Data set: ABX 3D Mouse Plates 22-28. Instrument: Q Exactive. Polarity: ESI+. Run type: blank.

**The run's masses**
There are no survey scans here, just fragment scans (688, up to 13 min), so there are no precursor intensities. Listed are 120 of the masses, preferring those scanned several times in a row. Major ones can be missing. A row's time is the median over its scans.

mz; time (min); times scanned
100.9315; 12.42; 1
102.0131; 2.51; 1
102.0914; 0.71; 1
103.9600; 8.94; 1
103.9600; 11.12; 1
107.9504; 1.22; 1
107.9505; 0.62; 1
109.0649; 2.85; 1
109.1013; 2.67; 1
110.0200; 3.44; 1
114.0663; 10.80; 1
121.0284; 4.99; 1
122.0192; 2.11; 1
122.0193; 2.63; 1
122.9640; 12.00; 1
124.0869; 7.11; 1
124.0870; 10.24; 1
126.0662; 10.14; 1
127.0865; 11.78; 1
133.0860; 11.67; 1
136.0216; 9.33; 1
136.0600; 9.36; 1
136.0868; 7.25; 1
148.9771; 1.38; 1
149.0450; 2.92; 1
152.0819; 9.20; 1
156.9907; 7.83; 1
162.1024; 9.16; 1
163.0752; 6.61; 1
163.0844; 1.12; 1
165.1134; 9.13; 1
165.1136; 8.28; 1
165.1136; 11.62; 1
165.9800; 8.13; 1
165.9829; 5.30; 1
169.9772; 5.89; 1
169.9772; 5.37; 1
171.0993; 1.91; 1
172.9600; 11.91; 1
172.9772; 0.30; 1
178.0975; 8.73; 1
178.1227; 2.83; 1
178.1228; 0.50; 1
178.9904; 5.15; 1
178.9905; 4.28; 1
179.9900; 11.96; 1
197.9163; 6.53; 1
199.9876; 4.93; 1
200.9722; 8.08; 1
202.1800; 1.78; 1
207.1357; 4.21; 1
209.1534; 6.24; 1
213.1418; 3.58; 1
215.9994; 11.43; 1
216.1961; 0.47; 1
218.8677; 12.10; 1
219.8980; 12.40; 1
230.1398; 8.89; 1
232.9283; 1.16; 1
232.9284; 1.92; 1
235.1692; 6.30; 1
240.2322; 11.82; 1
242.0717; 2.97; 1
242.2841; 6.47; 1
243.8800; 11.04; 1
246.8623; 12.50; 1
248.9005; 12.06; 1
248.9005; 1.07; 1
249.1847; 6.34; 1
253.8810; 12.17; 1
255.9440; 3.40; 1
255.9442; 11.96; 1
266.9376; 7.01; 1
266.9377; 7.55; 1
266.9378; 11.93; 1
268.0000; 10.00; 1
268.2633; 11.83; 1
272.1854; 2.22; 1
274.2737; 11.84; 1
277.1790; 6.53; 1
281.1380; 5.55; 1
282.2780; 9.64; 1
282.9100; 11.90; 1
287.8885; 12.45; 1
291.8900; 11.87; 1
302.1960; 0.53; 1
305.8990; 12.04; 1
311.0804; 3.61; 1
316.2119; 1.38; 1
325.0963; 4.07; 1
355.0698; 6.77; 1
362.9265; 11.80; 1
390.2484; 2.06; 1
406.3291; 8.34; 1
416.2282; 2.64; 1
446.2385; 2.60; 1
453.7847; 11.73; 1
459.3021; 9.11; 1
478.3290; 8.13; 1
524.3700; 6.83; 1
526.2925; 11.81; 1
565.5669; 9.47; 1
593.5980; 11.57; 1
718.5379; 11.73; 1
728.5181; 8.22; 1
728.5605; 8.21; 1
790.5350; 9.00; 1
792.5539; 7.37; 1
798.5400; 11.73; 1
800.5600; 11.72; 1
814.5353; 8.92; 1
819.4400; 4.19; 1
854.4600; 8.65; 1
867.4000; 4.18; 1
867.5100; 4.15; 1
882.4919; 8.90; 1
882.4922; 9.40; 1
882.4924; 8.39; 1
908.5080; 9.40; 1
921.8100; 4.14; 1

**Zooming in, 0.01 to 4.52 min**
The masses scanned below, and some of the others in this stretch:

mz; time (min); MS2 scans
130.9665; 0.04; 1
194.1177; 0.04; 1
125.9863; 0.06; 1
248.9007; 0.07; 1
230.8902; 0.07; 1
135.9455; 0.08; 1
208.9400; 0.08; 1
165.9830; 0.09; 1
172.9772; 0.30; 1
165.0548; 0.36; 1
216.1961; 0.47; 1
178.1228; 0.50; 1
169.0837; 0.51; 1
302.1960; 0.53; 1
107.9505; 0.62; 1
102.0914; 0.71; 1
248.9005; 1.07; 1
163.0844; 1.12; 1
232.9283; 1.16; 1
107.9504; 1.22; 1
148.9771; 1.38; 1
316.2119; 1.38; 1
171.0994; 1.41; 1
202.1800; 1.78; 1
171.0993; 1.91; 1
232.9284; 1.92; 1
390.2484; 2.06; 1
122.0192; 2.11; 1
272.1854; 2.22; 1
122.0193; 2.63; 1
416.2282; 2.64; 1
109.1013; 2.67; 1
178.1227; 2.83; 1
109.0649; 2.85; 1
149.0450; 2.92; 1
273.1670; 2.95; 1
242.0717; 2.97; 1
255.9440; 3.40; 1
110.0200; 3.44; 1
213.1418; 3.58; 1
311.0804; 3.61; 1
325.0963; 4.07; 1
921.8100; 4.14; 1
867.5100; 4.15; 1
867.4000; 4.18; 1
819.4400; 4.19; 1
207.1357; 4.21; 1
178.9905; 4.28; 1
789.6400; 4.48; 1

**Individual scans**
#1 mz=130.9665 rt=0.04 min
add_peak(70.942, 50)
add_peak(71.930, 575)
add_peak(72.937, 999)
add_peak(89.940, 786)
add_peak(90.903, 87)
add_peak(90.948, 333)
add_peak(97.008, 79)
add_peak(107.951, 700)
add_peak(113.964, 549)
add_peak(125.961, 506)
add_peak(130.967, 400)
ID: Reads as inorganic or metal-containing ion.

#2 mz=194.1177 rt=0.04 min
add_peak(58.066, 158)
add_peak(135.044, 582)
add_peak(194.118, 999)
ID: [M]+ of C11H16NO2; best candidate, uncertain: (4-carboxyphenyl)methyl-trimethylazanium, C[N+](C)(C)Cc1ccc(C(=O)O)cc1.
Peak formulas, by exact mass:
  194.118: C11H16NO2+ (precursor)
  135.044: C8H7O2+
  58.066: C3H8N+
Chance of each structure for C11H16NO2 [M]+:
  (4-carboxyphenyl)methyl-trimethylazanium, C[N+](C)(C)Cc1ccc(C(=O)O)cc1: 0.58
  (3-carboxyphenyl)methyl-trimethylazanium, C[N+](C)(C)Cc1cccc(C(=O)O)c1: 0.06
  not listed: 0.36

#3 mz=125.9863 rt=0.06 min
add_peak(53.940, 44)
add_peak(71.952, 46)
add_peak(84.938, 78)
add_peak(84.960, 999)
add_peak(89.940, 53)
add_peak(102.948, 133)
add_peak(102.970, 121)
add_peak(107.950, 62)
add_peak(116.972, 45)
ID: Reads as inorganic or metal-containing ion.

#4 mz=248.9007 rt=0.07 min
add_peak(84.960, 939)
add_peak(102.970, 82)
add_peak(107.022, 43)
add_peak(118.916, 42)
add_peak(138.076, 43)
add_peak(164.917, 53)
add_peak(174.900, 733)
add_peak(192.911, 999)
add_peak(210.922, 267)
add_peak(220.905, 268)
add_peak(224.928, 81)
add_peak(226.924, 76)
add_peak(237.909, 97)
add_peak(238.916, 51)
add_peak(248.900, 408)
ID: Reads as inorganic or metal-containing ion.

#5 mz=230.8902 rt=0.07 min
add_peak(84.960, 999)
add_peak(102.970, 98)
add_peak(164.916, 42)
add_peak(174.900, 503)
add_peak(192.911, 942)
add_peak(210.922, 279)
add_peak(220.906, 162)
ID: Reads as inorganic or metal-containing ion.

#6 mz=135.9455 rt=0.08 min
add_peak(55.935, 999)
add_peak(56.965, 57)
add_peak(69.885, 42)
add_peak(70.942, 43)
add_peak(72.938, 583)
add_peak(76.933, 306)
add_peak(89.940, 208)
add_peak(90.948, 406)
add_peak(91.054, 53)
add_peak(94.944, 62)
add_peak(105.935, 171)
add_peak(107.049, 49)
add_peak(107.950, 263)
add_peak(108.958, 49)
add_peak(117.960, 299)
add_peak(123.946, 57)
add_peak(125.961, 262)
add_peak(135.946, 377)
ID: Reads as inorganic or metal-containing ion.

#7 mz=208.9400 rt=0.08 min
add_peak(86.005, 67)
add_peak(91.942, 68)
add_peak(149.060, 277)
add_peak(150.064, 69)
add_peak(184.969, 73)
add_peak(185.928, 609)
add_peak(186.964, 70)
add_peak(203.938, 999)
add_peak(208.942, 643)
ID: Reads as inorganic or metal-containing ion.

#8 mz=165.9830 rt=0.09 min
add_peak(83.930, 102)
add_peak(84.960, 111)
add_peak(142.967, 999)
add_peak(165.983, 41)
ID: Reads as inorganic or metal-containing ion.

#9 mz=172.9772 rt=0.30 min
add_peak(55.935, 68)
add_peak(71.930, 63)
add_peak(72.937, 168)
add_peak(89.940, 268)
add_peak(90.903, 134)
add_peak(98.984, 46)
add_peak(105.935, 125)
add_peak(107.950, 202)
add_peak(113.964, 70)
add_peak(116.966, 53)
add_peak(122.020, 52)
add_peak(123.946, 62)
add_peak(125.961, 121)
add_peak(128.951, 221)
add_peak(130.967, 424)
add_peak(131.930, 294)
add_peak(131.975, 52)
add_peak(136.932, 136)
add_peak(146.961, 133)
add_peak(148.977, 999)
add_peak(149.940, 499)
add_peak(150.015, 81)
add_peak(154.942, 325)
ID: Reads as inorganic or metal-containing ion.

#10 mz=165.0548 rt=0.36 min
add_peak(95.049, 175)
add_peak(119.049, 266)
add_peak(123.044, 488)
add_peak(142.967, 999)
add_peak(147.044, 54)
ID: The ion is C9H9O3+. Some main peaks are unassigned, so the spectrum may be mixed.

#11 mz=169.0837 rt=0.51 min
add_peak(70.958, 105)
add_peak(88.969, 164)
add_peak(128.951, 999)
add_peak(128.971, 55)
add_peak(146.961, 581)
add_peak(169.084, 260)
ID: Reads as inorganic or metal-containing ion.

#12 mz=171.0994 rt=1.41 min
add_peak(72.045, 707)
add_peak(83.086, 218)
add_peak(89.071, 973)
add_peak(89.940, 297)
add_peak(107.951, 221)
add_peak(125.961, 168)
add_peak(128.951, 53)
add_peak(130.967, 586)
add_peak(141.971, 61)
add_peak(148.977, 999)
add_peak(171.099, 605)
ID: No annotation.

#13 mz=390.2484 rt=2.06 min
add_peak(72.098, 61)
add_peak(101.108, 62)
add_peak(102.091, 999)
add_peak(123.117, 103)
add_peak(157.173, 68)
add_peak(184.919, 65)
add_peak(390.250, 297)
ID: Tentative composition C19H36NO7+. A better scan would help confirm this.
Peak formulas, by exact mass:
  390.250: C19H36NO7+ (precursor)
  123.117: C9H15+
  102.091: C5H12NO+

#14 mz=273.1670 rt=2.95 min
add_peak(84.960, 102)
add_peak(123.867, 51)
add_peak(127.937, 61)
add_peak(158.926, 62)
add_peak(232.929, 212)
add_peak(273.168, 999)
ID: The ion is C12H26NaO5+. Another ion of the same compound would help confirm this.

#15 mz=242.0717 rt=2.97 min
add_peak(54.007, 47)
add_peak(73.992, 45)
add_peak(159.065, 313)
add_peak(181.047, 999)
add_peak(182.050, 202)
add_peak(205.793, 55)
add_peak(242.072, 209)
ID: [M+Na]+ of C9H14O6, probably triacetin, CC(=O)OCC(COC(C)=O)OC(C)=O. Class: Glycerolipids. What was isolated is the M+1 isotope of that ion.

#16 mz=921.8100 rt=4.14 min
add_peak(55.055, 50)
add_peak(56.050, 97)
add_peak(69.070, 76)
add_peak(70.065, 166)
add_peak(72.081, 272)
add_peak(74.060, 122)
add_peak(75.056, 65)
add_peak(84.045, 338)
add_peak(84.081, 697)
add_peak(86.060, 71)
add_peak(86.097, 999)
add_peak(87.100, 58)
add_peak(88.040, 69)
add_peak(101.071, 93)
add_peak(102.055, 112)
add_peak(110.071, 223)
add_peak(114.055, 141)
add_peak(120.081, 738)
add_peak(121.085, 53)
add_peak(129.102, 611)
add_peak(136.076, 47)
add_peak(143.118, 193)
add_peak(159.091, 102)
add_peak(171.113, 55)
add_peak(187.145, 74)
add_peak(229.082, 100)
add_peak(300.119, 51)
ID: Unknown.

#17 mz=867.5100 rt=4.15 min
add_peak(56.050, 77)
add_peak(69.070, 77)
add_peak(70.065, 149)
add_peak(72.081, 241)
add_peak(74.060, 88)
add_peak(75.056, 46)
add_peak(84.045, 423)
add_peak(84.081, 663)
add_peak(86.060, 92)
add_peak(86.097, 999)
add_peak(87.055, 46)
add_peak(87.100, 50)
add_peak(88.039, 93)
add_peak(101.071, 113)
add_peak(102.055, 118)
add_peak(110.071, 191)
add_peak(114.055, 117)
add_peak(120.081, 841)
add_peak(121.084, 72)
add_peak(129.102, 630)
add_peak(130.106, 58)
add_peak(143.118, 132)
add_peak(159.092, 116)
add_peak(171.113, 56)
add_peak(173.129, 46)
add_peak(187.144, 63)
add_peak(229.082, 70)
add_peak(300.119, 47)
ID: Not annotated.

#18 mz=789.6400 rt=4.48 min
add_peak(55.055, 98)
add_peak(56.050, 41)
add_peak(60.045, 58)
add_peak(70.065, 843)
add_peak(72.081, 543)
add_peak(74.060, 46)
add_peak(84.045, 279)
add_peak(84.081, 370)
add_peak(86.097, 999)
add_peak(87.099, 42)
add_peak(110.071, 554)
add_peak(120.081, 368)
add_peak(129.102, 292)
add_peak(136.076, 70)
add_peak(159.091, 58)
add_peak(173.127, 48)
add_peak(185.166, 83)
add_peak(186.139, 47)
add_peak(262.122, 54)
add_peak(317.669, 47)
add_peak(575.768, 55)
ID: Unassigned.

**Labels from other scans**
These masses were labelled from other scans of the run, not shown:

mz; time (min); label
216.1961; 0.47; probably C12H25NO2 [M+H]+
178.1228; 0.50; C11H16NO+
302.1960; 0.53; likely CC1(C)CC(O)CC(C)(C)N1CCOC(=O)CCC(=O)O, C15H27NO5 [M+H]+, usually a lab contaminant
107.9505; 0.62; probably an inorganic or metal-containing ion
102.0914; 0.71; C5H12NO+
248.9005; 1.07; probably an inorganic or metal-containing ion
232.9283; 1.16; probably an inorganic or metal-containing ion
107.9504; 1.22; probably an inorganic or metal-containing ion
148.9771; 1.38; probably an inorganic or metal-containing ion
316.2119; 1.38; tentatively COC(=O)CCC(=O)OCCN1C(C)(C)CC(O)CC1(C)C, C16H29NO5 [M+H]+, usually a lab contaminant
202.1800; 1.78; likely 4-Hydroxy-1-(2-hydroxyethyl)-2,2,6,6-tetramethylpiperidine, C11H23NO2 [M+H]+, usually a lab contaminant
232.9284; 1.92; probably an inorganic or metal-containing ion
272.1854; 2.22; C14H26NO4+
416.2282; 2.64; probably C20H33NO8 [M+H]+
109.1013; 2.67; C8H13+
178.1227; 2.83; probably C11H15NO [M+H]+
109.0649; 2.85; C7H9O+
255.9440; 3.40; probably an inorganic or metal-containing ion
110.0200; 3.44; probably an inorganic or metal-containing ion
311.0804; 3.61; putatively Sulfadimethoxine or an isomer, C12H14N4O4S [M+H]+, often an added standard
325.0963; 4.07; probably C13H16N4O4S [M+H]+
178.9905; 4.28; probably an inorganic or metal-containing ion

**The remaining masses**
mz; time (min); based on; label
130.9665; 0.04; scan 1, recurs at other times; probably an inorganic or metal-containing ion (perhaps background, or a peak's tail)
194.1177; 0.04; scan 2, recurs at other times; tentatively (4-carboxyphenyl)methyl-trimethylazanium, C11H16NO2 [M]+, usually a lab contaminant (perhaps background, or a peak's tail)
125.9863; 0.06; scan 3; probably an inorganic or metal-containing ion
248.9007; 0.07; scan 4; probably an inorganic or metal-containing ion
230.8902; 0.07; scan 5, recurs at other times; probably an inorganic or metal-containing ion (perhaps background, or a peak's tail)
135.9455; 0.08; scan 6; probably an inorganic or metal-containing ion
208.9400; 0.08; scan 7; probably an inorganic or metal-containing ion
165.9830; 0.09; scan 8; probably an inorganic or metal-containing ion
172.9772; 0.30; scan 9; probably an inorganic or metal-containing ion
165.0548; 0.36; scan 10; probably C9H9O3+ (the spectrum may be mixed)
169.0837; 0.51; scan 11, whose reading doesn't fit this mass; no label
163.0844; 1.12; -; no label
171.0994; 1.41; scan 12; no label
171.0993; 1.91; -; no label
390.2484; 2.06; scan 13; tentatively C19H36NO7+
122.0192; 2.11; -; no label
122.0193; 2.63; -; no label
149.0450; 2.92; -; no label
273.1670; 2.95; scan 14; probably C12H26NaO5+
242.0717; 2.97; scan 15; perhaps an isotope peak of C9H14NaO6+
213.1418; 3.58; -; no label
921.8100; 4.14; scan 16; no label
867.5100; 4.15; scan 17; no label
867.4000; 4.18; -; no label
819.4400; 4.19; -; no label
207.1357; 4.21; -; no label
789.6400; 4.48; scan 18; no label